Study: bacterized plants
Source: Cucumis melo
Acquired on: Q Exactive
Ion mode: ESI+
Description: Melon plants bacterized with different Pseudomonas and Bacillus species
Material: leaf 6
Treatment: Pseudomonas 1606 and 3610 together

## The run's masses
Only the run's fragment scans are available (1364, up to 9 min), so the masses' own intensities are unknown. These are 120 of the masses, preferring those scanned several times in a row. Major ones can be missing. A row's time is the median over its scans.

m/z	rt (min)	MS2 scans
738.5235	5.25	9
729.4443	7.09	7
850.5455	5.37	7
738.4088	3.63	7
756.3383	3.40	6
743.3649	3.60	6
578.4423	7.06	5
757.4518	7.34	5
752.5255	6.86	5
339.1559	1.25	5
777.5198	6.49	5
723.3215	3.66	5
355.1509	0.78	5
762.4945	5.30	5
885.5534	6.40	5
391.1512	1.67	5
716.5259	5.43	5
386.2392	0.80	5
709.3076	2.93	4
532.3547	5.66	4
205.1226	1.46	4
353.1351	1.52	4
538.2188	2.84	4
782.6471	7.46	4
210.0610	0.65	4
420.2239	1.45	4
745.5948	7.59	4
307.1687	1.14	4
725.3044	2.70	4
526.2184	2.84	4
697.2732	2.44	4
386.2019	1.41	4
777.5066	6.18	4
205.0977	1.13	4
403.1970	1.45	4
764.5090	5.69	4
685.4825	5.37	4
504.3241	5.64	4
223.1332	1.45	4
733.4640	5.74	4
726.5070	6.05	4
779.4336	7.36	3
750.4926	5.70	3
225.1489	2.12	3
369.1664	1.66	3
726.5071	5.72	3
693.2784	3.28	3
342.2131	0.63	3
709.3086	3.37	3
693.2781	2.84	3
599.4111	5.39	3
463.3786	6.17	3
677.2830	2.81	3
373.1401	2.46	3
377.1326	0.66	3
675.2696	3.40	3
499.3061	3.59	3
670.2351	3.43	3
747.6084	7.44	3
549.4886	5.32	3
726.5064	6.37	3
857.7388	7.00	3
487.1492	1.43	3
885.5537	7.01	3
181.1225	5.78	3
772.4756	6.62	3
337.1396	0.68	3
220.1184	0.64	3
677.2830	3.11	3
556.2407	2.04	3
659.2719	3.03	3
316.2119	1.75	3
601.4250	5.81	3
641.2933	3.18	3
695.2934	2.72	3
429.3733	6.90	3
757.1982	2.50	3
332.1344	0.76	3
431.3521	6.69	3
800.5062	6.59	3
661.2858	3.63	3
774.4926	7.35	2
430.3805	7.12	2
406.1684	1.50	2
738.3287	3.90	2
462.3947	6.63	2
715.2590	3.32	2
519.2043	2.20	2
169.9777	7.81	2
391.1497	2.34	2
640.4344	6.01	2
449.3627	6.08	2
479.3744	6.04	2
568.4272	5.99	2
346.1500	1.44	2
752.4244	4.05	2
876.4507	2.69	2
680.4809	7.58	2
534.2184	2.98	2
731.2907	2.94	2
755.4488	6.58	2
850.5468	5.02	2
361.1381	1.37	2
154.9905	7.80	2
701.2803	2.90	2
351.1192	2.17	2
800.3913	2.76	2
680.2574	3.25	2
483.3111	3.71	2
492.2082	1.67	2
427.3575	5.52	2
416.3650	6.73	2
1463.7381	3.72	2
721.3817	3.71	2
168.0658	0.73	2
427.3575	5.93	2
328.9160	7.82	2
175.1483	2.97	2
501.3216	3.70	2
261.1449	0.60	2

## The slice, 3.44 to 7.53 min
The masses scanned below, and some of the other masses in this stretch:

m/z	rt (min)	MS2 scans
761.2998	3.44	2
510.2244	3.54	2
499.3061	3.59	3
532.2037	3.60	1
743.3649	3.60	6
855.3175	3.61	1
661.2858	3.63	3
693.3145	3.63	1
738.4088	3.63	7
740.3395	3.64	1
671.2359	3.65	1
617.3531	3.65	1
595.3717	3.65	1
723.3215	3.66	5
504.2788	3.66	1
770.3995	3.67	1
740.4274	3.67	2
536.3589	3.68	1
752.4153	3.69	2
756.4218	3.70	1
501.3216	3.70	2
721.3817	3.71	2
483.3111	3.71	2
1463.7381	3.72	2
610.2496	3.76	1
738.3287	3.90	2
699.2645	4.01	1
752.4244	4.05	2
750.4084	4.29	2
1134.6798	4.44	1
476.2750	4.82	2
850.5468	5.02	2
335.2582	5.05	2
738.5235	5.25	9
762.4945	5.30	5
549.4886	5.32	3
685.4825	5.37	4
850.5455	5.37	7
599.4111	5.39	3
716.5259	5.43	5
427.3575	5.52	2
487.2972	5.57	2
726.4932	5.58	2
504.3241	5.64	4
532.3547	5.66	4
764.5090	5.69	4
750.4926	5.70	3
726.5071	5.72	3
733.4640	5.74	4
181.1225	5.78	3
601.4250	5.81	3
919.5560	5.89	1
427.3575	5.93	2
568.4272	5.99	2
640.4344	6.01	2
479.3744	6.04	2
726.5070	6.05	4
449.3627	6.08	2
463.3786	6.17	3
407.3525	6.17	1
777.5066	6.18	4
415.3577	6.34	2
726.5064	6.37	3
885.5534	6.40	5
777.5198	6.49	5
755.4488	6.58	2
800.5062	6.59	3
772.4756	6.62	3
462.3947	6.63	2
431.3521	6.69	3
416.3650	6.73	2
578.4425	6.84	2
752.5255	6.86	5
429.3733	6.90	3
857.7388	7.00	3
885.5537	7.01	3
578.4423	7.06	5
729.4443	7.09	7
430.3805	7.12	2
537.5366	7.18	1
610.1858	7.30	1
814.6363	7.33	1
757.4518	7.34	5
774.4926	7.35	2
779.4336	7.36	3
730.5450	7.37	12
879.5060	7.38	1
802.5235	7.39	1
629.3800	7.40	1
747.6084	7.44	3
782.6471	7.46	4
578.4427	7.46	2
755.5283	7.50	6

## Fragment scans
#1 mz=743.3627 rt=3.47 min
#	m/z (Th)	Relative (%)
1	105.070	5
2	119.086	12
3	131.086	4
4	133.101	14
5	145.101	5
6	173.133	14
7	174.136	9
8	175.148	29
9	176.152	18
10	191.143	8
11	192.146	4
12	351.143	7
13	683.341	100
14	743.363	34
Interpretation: Tentatively Cucurbitacin B 2-O-beta-D-glucoside, CC(=O)OC(C)(C)C=CC(=O)C(C)(O)C1C(O)CC2(C)C3CC=C4C(CC(OC5OC(CO)C(O)C(O)C5O)C(=O)C4(C)C)C3(C)C(=O)CC12C or a related isomer (C38H56O13, [M+Na]+). (p = 0.61). Likely class: Steroids and steroid derivatives. A better scan would help confirm this.
Fragment ions: m/z 105.070 C8H9+; m/z 119.086 C9H11+; m/z 133.101 C10H13+; m/z 145.101 C11H13+; m/z 173.133 C13H17+; m/z 175.148 C13H19+; m/z 191.143 C13H19O+; m/z 351.143 C16H24NaO7+; m/z 683.341 C36H52NaO11+ loss of C2H4O2; m/z 743.363 C38H56NaO13+ (precursor)

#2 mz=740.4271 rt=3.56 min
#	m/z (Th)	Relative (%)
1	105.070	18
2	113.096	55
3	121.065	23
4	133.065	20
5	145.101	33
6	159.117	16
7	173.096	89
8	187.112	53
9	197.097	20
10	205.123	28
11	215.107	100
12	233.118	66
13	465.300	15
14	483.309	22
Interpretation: Low-mass fragments fit 159.117 C12H15+, 145.101 C11H13+, 121.065 C8H9O+, 113.096 C7H13O+, 105.070 C8H9+.

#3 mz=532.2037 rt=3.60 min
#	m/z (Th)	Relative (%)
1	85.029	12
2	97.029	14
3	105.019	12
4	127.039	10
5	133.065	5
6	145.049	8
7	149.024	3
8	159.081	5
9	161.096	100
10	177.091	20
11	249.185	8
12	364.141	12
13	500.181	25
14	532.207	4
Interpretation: Likely formula C23H30O13 ([M+NH4]+, ion C23H34NO13+). A better scan would help confirm this. (p = 0.79).
Fragment ions: m/z 85.029 C4H5O2+; m/z 97.029 C5H5O2+; m/z 105.019 C3H5O4+; m/z 127.039 C6H7O3+; m/z 133.065 C9H9O+; m/z 145.049 C6H9O4+; m/z 159.081 C11H11O+; m/z 161.096 C11H13O+; m/z 177.091 C11H13O2+; m/z 249.185 C16H25O2+; m/z 364.141 C18H22NO7+; m/z 532.207 C23H34NO13+ (precursor)

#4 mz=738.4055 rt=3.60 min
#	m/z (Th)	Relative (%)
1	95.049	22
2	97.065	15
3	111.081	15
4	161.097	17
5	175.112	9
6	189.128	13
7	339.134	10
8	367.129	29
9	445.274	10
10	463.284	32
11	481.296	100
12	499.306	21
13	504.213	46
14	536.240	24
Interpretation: Elutes with scan 1, and the two masses fit one molecule, C38H56O13, as [M+Na]+ there and [M+NH4]+ here. Likely Cucurbitacin B 2-O-beta-D-glucoside, CC(=O)OC(C)(C)C=CC(=O)C(C)(O)C1C(O)CC2(C)C3CC=C4C(CC(OC5OC(CO)C(O)C(O)C5O)C(=O)C4(C)C)C3(C)C(=O)CC12C or a close isomer (C38H56O13, [M+NH4]+). (p = 0.70). Likely class: Steroids and steroid derivatives.
Fragment ions: m/z 95.049 C6H7O+; m/z 97.065 C6H9O+; m/z 111.081 C7H11O+; m/z 161.097 C11H13O+; m/z 175.112 C12H15O+; m/z 189.128 C13H17O+; m/z 481.296 C30H41O5+; m/z 499.306 C30H43O6+

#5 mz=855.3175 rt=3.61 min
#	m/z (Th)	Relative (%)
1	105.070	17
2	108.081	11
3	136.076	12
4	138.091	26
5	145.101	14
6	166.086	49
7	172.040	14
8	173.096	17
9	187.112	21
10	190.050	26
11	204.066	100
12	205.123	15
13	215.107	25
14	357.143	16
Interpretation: Low-mass fragments fit 145.101 C11H13+, 138.091 C8H12NO+, 136.076 C8H10NO+, 108.081 C7H10N+, 105.070 C8H9+.

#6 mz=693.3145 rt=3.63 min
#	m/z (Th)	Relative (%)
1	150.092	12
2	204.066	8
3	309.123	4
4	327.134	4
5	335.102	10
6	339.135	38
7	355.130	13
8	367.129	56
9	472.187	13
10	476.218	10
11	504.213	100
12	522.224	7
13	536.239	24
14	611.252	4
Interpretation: Ion formula probably C36H45N4O10+. (p = 0.61).
Candidates for C36H44N4O10 [M+H]+, with the chance of each: COC(=O)CCc1c(C2c3[nH]c(Cc4[nH]c(C=O)c(C)c4CCO)c(C)c3C(=O)C2C(=O)OC)[nH]c(CC2NC(=O)C(C(O)CO)=C2C)c1C (in silico): 7%; COC(=O)C1C(=O)c2c([nH]c(Cc3[nH]c(C=O)c(C)c3CCCO)c2C)C1c1[nH]c(CC2NC(=O)C(C(O)CO)=C2C)c(C)c1CCC(=O)O (in silico): 3%; other: 90%
Fragment ions: m/z 150.092 C9H12NO+; m/z 204.066 C11H10NO3+; m/z 309.123 C18H17N2O3+; m/z 335.102 C19H15N2O4+; m/z 339.135 C19H19N2O4+; m/z 355.130 C19H19N2O5+; m/z 367.129 C20H19N2O5+; m/z 472.187 C27H26N3O5+; m/z 476.218 C27H30N3O5+; m/z 504.213 C28H30N3O6+; m/z 522.224 C28H32N3O7+; m/z 536.239 C29H34N3O7+

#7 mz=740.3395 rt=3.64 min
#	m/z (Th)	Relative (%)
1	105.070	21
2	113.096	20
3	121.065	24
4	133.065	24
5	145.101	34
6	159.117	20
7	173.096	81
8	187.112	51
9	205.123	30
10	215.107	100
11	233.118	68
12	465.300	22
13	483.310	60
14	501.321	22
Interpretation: Low-mass fragments fit 159.117 C12H15+, 145.101 C11H13+, 121.065 C8H9O+, 113.096 C7H13O+, 105.070 C8H9+. Formula candidates: C38H50N3O12+, score 0.17.

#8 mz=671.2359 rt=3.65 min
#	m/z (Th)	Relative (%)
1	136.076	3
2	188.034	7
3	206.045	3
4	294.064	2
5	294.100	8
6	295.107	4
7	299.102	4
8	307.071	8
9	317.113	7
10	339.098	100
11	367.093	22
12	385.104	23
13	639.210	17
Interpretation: Ion formula probably C35H35N4O10+. (p = 0.70).
Fragment ions: m/z 188.034 C10H6NO3+; m/z 299.102 C16H15N2O4+; m/z 307.071 C17H11N2O4+; m/z 317.113 C16H17N2O5+; m/z 339.098 C18H15N2O5+; m/z 367.093 C19H15N2O6+; m/z 385.104 C19H17N2O7+; m/z 639.210 C34H31N4O9+ loss of CH4O

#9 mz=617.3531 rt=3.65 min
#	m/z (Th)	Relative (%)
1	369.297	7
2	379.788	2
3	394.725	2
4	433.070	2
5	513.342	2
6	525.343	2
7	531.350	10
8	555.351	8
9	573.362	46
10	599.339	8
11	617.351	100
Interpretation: Likely formula C29H54O12 ([M+Na]+, ion C29H54NaO12+). (p = 0.76).
Fragment ions: m/z 369.297 C20H42NaO4+; m/z 525.343 C29H49O8+; m/z 531.350 C26H52NaO9+ loss of C3H2O3; m/z 555.351 C28H52NaO9+ loss of CH2O3; m/z 573.362 C28H54NaO10+ loss of CO2; m/z 599.339 C29H52NaO11+ loss of H2O; m/z 617.351 C29H54NaO12+ (precursor)

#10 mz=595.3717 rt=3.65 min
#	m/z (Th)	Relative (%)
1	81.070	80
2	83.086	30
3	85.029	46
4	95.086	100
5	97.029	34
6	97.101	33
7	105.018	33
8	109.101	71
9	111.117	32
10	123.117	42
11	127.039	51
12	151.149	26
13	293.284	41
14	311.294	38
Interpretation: Comes out with scan 9, and the two masses fit one molecule, C29H54O12, as [M+Na]+ there and [M+H]+ here. That would make the ion C29H55O12+.
Fragment ions: m/z 81.070 C6H9+; m/z 83.086 C6H11+; m/z 85.029 C4H5O2+; m/z 95.086 C7H11+; m/z 97.029 C5H5O2+; m/z 97.101 C7H13+; m/z 105.018 C3H5O4+; m/z 109.101 C8H13+; m/z 111.117 C8H15+; m/z 123.117 C9H15+; m/z 127.039 C6H7O3+; m/z 151.149 C11H19+; m/z 293.284 C20H37O+; m/z 311.294 C20H39O2+

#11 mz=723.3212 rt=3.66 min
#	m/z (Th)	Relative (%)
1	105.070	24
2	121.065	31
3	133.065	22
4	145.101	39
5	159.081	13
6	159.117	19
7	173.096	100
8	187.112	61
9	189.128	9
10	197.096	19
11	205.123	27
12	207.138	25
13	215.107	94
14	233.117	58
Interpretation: Low-mass fragments fit 159.117 C12H15+, 145.101 C11H13+, 121.065 C8H9O+, 105.070 C8H9+. Formula candidates: C29H56O18P+, score 0.28; C34H52NaO15+, score 0.14; C36H51O15+, score 0.13.

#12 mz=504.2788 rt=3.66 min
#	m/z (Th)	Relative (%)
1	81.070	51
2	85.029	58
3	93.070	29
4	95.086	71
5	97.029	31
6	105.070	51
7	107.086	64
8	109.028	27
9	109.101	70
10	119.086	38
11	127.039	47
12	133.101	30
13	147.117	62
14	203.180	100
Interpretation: Likely formula C24H38O10 ([M+NH4]+, ion C24H42NO10+). A better scan would help confirm this. (p = 0.88).
Fragment ions: m/z 81.070 C6H9+; m/z 85.029 C4H5O2+; m/z 93.070 C7H9+; m/z 95.086 C7H11+; m/z 97.029 C5H5O2+; m/z 105.070 C8H9+; m/z 107.086 C8H11+; m/z 109.028 C6H5O2+; m/z 109.101 C8H13+; m/z 119.086 C9H11+; m/z 127.039 C6H7O3+; m/z 133.101 C10H13+; m/z 147.117 C11H15+; m/z 203.180 C15H23+

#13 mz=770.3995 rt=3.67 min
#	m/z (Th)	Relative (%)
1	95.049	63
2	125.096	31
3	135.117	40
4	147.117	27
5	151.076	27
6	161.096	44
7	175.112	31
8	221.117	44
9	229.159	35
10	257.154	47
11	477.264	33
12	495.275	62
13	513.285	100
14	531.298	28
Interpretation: Likely formula C38H56O15 ([M+NH4]+, ion C38H60NO15+). (p = 0.88).
Fragment ions: m/z 95.049 C6H7O+; m/z 125.096 C8H13O+; m/z 135.117 C10H15+; m/z 147.117 C11H15+; m/z 151.076 C9H11O2+; m/z 161.096 C11H13O+; m/z 175.112 C12H15O+; m/z 221.117 C13H17O3+; m/z 229.159 C16H21O+; m/z 257.154 C17H21O2+; m/z 513.285 C30H41O7+

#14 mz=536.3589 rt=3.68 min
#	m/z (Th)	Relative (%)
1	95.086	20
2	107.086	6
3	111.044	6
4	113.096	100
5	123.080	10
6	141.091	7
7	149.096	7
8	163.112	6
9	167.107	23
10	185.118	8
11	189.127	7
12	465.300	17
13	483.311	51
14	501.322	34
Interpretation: Composition C30H50NO7+; not identified further. (p = 1.00). Likely class: Steroids and steroid derivatives.
Fragment ions: m/z 95.086 C7H11+; m/z 107.086 C8H11+; m/z 111.044 C6H7O2+; m/z 113.096 C7H13O+; m/z 123.080 C8H11O+; m/z 141.091 C8H13O2+; m/z 149.096 C10H13O+; m/z 163.112 C11H15O+; m/z 167.107 C10H15O2+; m/z 185.118 C10H17O3+; m/z 189.127 C13H17O+; m/z 465.300 C30H41O4+; m/z 483.311 C30H43O5+ loss of 2 H2O + NH3; m/z 501.322 C30H45O6+ loss of H2O + NH3

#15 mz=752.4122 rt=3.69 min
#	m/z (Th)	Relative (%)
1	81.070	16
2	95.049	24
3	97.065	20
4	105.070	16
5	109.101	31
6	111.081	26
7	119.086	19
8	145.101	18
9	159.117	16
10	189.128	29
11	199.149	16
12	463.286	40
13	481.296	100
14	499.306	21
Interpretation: Low-mass fragments fit 159.117 C12H15+, 145.101 C11H13+, 119.086 C9H11+, 111.081 C7H11O+, 109.101 C8H13+, 105.070 C8H9+, 97.065 C6H9O+, 95.049 C6H7O+, 81.070 C6H9+. Formula candidates: C41H58N3O10+, score 0.17.

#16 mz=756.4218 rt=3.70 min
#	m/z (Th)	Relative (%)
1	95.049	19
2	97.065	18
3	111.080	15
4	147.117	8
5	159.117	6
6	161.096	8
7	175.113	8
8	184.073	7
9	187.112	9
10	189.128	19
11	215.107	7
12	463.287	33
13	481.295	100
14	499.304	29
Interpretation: Low-mass fragments fit 159.117 C12H15+, 147.117 C11H15+, 111.080 C7H11O+, 97.065 C6H9O+, 95.049 C6H7O+.

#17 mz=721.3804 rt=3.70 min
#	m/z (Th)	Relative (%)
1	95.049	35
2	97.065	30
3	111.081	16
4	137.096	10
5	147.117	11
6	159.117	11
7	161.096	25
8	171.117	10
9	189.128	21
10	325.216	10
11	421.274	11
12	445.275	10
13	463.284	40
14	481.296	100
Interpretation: Comes out with scan 4, and together they fit one molecule, C38H56O13, as [M+NH4]+ there and [M+H]+ here. Level 2: Cucurbitacin B 2-O-beta-D-glucoside | C38H56O13 | [M+H]+ | CC(=O)OC(C)(C)C=CC(=O)C(C)(O)C1C(O)CC2(C)C3CC=C4C(CC(OC5OC(CO)C(O)C(O)C5O)C(=O)C4(C)C)C3(C)C(=O)CC12C No standard was run, so an isomer is possible. Belongs to Steroids and steroid derivatives.
Fragment ions: m/z 95.049 C6H7O+; m/z 97.065 C6H9O+; m/z 111.081 C7H11O+; m/z 137.096 C9H13O+; m/z 147.117 C11H15+; m/z 159.117 C12H15+; m/z 161.096 C11H13O+; m/z 171.117 C13H15+; m/z 189.128 C13H17O+; m/z 325.216 C22H29O2+; m/z 421.274 C28H37O3+; m/z 463.284 C30H39O4+; m/z 481.296 C30H41O5+

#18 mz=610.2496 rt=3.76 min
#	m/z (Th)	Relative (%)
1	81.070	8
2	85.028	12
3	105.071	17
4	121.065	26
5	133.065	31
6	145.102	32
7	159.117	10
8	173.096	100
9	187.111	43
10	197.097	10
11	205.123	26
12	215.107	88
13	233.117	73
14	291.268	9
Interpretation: Likely formula C29H36O13 ([M+NH4]+, ion C29H40NO13+). (p = 0.81).
Fragment ions: m/z 81.070 C6H9+; m/z 85.028 C4H5O2+; m/z 105.071 C8H9+; m/z 121.065 C8H9O+; m/z 133.065 C9H9O+; m/z 145.102 C11H13+; m/z 159.117 C12H15+; m/z 173.096 C12H13O+; m/z 187.111 C13H15O+; m/z 197.097 C14H13O+; m/z 205.123 C13H17O2+; m/z 215.107 C14H15O2+; m/z 233.117 C14H17O3+; m/z 291.268 C20H35O+

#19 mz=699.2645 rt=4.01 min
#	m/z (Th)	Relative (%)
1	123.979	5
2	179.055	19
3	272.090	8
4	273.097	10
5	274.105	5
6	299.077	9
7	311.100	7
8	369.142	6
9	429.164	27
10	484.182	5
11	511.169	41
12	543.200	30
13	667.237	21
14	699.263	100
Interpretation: Losses from the precursor: CH4O to 667.237. Formula candidates: C35H40N4NaO10+, score 0.17.

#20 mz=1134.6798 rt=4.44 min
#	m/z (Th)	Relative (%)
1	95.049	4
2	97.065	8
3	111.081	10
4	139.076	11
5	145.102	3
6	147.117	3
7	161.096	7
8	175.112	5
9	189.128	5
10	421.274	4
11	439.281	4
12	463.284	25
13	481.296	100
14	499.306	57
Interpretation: Low-mass fragments fit 139.076 C8H11O2+, 111.081 C7H11O+, 97.065 C6H9O+.

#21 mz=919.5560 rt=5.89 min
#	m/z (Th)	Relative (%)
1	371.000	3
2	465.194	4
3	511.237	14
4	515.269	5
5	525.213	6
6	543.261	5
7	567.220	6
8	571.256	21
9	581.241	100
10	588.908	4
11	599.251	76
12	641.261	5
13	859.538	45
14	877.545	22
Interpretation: Ion formula probably C55H75N4O8+. (p = 0.63).
Fragment ions: m/z 511.237 C35H31N2O2+; m/z 515.269 C35H35N2O2+; m/z 525.213 C30H29N4O5+; m/z 543.261 C31H35N4O5+; m/z 571.256 C32H35N4O6+; m/z 581.241 C33H33N4O6+; m/z 599.251 C33H35N4O7+; m/z 641.261 C35H37N4O8+; m/z 859.538 C53H71N4O6+ loss of C2H4O2

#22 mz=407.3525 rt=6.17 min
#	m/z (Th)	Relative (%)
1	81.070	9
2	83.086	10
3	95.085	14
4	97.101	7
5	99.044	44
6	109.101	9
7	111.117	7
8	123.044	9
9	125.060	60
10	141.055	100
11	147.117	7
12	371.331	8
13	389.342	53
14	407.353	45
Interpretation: Likely formula C26H46O3 ([M+H]+, ion C26H47O3+). (p = 0.75).
Candidates for C26H46O3 [M+H]+, with the chance of each: CC(C)CCCC(C)CCCC(C)CCCC1(C)CCC2=C(CCC(O)C2=O)O1 (in silico): 14%; 2-heptadecyl-4-hydroxy-2,3,4,6,7,8-hexahydrochromen-5-one, CCCCCCCCCCCCCCCCCC1CC(O)C2=C(CCCC2=O)O1: 9%; CC(=CCC1(O)C(O)=CC=CC1O)CCCC(C)CCCC(C)CCCC(C)C: 4%; 3-[(E)-docos-1-enyl]oxolane-2,5-dione, CCCCCCCCCCCCCCCCCCCCC=CC1CC(=O)OC1=O: 3%; other: 70%
Fragment ions: m/z 81.070 C6H9+; m/z 83.086 C6H11+; m/z 95.085 C7H11+; m/z 97.101 C7H13+; m/z 99.044 C5H7O2+; m/z 109.101 C8H13+; m/z 111.117 C8H15+; m/z 123.044 C7H7O2+; m/z 125.060 C7H9O2+; m/z 141.055 C7H9O3+; m/z 147.117 C11H15+; m/z 371.331 C26H43O+ loss of 2 H2O; m/z 389.342 C26H45O2+ loss of H2O; m/z 407.353 C26H47O3+ (precursor)

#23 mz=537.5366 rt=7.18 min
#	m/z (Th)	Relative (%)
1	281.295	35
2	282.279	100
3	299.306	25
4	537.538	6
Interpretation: Likely N-[2-(hexadecanoylamino)ethyl]hexadecanamide, CCCCCCCCCCCCCCCC(=O)NCCNC(=O)CCCCCCCCCCCCCCC or a close isomer (C34H68N2O2, [M+H]+). (p = 0.73). Likely class: Fatty Acyls.
Fragment ions: m/z 281.295 C18H37N2+; m/z 282.279 C18H36NO+; m/z 299.306 C18H39N2O+; m/z 537.538 C34H69N2O2+ (precursor)

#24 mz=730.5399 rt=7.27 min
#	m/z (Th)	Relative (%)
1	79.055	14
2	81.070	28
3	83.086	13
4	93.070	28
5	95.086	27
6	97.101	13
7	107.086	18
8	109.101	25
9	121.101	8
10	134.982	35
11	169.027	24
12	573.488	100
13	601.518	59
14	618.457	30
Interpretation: Ion formula probably C40H77NO8P+. (p = 0.77).
Fragment ions: m/z 79.055 C6H7+; m/z 81.070 C6H9+; m/z 83.086 C6H11+; m/z 93.070 C7H9+; m/z 95.086 C7H11+; m/z 97.101 C7H13+; m/z 107.086 C8H11+; m/z 109.101 C8H13+; m/z 121.101 C9H13+; m/z 169.027 C4H10O5P+; m/z 573.488 C37H65O4+; m/z 601.518 C39H69O4+

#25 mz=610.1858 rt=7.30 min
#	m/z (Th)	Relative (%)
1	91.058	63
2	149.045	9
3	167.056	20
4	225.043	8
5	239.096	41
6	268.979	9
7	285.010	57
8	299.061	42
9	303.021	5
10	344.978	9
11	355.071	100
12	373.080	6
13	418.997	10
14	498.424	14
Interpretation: Likely siloxane background ion. (p = 0.95)

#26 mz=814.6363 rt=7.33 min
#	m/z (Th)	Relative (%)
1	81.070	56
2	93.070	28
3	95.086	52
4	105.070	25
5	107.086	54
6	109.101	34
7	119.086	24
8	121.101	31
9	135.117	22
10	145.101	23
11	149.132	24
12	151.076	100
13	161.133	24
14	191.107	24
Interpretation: Low-mass fragments fit 161.133 C12H17+, 151.076 C9H11O2+, 149.132 C11H17+, 145.101 C11H13+, 135.117 C10H15+, 121.101 C9H13+, 119.086 C9H11+, 109.101 C8H13+, 107.086 C8H11+, 105.070 C8H9+, 95.086 C7H11+, 93.070 C7H9+, 81.070 C6H9+.

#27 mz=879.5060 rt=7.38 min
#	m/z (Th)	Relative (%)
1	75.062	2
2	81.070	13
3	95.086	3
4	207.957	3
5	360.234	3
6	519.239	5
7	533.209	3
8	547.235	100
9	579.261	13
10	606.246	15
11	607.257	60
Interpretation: Likely formula C55H66N4O6 ([M+H]+, ion C55H67N4O6+). (p = 0.81). Likely class: Tetrapyrroles and derivatives.
Candidates for C55H66N4O6 [M+H]+, with the chance of each: C=Cc1c(C)c2cc3nc(c4c5[nH]c(cc6nc(cc1[nH]2)C(C=O)=C6CC)c(C)c5C(=O)C4C(=O)OC)C(CCC(=O)OCC=C(C)CCC=C(C)CCC=C(C)CCC=C(C)C)C3C: 29%; CCC1=C(C)c2cc3[nH]c(cc4nc(c5c6[nH]c(cc1n2)c(C)c6C(=O)C5C(=O)OC)C(CCC(=O)OCC=C(C)CCC=C(C)CCC=C(C)CCC=C(C)C)=C4C)c(C)c3C(C)=O: 24%; other: 47%
Fragment ions: m/z 81.070 C6H9+; m/z 519.239 C32H31N4O3+; m/z 547.235 C33H31N4O4+; m/z 579.261 C34H35N4O5+; m/z 607.257 C35H35N4O6+

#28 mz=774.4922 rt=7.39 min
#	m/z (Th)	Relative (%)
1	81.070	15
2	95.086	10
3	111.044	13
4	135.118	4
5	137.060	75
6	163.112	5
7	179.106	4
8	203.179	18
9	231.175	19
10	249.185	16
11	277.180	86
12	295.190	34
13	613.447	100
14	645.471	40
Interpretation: Low-mass fragments fit 163.112 C11H15O+, 111.044 C6H7O2+, 95.086 C7H11+, 81.070 C6H9+.

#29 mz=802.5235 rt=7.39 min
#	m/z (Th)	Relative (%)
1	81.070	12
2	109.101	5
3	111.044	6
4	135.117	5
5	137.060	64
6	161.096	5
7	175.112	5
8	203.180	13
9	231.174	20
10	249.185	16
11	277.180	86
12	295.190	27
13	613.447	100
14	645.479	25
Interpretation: Low-mass fragments fit 137.060 C8H9O2+, 135.117 C10H15+, 111.044 C6H7O2+, 81.070 C6H9+.

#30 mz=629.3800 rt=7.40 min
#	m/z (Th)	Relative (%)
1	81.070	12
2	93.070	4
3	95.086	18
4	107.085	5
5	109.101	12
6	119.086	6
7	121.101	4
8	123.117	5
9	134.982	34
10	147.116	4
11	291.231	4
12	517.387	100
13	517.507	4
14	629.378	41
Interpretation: Formula candidates: C31H59NaO9P+, score 0.57. The first would be C31H59O9P as [M+Na]+. Assuming C31H59NaO9P+: assigned ions: 517.387 C30H54NaO5+, 147.116 C11H15+, 134.982 CH5NaO4P+, 123.117 C9H15+, 119.086 C9H11+, 109.101 C8H13+, 107.085 C8H11+, 95.086 C7H11+, 81.070 C6H9+.

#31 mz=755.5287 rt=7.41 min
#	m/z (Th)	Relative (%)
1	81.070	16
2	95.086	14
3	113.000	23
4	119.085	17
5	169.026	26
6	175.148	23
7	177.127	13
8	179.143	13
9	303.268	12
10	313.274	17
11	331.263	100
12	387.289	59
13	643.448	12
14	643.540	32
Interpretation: Low-mass fragments fit 119.085 C9H11+, 95.086 C7H11+, 81.070 C6H9+.

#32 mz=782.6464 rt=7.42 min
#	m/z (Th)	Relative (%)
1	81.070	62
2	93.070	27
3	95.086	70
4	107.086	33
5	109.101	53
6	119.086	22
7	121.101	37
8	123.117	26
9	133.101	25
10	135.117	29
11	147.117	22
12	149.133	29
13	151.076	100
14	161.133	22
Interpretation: Ion formula probably C53H84NO3+. (p = 0.61).
Candidates for C53H80O3 [M+NH4]+, with the chance of each: CC(C)=CCCC(C)=CCCC(C)=CCCC(C)=CCCC(C)=CCCC(C)=CCCC(C)=CCCC(C)=CC(O)CC(C)=CCC1=CC(=O)C(C)=C(C)C1=O: 14%; other: 86%
Fragment ions: m/z 81.070 C6H9+; m/z 93.070 C7H9+; m/z 95.086 C7H11+; m/z 107.086 C8H11+; m/z 109.101 C8H13+; m/z 119.086 C9H11+; m/z 121.101 C9H13+; m/z 123.117 C9H15+; m/z 133.101 C10H13+; m/z 135.117 C10H15+; m/z 147.117 C11H15+; m/z 149.133 C11H17+; m/z 151.076 C9H11O2+; m/z 161.133 C12H17+

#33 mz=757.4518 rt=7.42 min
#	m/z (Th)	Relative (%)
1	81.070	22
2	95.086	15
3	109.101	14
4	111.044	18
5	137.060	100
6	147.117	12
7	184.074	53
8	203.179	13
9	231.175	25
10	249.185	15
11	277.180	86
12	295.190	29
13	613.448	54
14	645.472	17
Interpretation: Low-mass fragments fit 147.117 C11H15+, 111.044 C6H7O2+, 109.101 C8H13+, 95.086 C7H11+, 81.070 C6H9+. Formula candidates: C43H65O11+, score 0.32.

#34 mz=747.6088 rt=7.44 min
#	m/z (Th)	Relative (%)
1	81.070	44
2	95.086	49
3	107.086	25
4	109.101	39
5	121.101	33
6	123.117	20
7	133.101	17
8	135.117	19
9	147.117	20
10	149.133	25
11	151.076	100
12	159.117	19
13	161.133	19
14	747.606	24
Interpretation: Formula candidates: C53H79O2+, score 0.72; C41H83N2O9+, score 0.10. The first would be C53H78O2 as [M+H]+. Assuming C53H79O2+: peaks explained: 161.133 C12H17+, 159.117 C12H15+, 151.076 C9H11O2+, 149.133 C11H17+, 147.117 C11H15+, 135.117 C10H15+, 133.101 C10H13+, 123.117 C9H15+, 121.101 C9H13+, 109.101 C8H13+, 107.086 C8H11+, 95.086 C7H11+, 81.070 C6H9+.

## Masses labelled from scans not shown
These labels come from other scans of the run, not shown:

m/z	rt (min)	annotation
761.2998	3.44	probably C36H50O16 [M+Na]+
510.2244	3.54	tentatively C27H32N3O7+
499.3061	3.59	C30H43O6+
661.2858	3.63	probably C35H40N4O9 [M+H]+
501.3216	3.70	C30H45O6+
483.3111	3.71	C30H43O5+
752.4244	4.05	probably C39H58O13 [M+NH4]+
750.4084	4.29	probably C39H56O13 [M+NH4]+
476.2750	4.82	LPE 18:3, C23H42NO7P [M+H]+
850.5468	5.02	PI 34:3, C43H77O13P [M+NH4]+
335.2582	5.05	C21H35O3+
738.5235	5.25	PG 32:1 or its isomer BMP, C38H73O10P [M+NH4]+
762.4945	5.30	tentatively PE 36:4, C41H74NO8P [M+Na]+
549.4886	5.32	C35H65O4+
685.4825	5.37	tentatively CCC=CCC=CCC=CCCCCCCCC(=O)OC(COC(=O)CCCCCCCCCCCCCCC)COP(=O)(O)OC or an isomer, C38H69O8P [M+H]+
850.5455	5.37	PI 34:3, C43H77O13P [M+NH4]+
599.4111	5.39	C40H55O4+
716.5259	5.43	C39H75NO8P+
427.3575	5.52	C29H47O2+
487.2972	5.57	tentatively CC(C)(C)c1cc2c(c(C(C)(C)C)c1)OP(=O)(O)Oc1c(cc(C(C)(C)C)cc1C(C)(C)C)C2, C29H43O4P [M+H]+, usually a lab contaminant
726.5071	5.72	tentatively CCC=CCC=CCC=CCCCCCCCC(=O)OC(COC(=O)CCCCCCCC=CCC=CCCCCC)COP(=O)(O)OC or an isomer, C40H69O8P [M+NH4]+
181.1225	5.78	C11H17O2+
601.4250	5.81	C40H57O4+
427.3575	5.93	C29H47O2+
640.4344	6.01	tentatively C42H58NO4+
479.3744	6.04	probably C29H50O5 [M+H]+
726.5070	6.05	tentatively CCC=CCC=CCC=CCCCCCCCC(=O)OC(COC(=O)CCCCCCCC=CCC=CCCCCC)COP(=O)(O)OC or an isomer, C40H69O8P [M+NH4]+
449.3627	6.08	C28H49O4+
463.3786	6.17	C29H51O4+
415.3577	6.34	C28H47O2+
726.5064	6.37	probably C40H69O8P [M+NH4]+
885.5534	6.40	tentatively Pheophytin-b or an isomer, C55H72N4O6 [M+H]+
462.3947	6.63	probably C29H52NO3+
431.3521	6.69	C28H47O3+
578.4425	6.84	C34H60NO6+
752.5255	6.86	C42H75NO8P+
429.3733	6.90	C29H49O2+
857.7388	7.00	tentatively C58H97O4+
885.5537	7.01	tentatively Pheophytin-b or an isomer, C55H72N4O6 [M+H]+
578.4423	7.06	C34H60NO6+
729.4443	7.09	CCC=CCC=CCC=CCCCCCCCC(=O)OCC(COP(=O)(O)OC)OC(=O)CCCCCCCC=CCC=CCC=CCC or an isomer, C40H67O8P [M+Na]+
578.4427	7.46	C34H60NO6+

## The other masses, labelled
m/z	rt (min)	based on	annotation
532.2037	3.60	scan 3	probably C23H30O13 [M+NH4]+
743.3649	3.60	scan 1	tentatively Cucurbitacin B 2-O-beta-D-glucoside or an isomer, C38H56O13 [M+Na]+
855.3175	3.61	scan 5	unknown
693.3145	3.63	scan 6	tentatively C36H45N4O10+
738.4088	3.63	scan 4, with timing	probably [M+NH4]+ of the molecule that gives 721.3817 (putatively Cucurbitacin B 2-O-beta-D-glucoside or an isomer)
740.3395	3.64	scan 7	unknown
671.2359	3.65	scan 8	tentatively C35H35N4O10+
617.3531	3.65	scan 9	probably C29H54O12 [M+Na]+
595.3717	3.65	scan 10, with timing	probably [M+H]+ of the molecule that gives 617.3531 (C29H54O12)
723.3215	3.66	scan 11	unknown
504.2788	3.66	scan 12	probably C24H38O10 [M+NH4]+
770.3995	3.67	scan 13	probably C38H56O15 [M+NH4]+
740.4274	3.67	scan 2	unknown
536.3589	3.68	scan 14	C30H50NO7+
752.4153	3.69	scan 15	unknown
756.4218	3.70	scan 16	unknown
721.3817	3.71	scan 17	putatively Cucurbitacin B 2-O-beta-D-glucoside or an isomer, C38H56O13 [M+H]+
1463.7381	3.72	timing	probably [2M+Na]+ of the molecule that gives 721.3817 (putatively Cucurbitacin B 2-O-beta-D-glucoside or an isomer)
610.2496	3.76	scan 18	probably C29H36O13 [M+NH4]+
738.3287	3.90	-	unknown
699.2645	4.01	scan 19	unknown
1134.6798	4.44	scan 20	unknown
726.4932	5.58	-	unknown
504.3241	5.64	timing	probably [M+NH4]+ of the molecule that gives 487.2972 (C29H43O4P), usually a lab contaminant
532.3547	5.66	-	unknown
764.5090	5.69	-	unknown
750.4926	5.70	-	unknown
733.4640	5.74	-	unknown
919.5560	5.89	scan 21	tentatively C55H75N4O8+
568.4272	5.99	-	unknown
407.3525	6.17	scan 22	probably C26H46O3 [M+H]+
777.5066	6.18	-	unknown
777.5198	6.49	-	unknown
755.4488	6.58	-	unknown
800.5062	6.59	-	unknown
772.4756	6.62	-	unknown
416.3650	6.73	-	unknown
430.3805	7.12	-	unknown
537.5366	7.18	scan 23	likely N-[2-(hexadecanoylamino)ethyl]hexadecanamide or an isomer, C34H68N2O2 [M+H]+, usually a lab contaminant
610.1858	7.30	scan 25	probably a siloxane background ion
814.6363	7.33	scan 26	unknown
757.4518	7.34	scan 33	unknown
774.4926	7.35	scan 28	unknown
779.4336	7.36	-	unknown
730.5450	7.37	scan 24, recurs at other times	tentatively C40H77NO8P+ (perhaps background, or a peak's tail)
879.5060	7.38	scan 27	probably C55H66N4O6 [M+H]+
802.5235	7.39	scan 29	unknown
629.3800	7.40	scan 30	unknown
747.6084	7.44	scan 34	unknown
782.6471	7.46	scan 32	tentatively C53H84NO3+
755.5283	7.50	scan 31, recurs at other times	unknown (perhaps background, or a peak's tail)

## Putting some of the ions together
- At 3.65 min, 2 masses probably come from one molecule, C29H54O12: 617.3531 [M+Na]+ and 595.3717 [M+H]+.
- At 3.71 min, 3 masses probably come from one molecule, putatively Cucurbitacin B 2-O-beta-D-glucoside or an isomer (C38H56O13): 721.3817 [M+H]+, 738.4088 [M+NH4]+ and 1463.7381 [2M+Na]+.
- At 5.57 min, 2 masses probably come from one molecule, tentatively CC(C)(C)c1cc2c(c(C(C)(C)C)c1)OP(=O)(O)Oc1c(cc(C(C)(C)C)cc1C(C)(C)C)C2 (C29H43O4P), usually a lab contaminant: 487.2972 [M+H]+ and 504.3241 [M+NH4]+.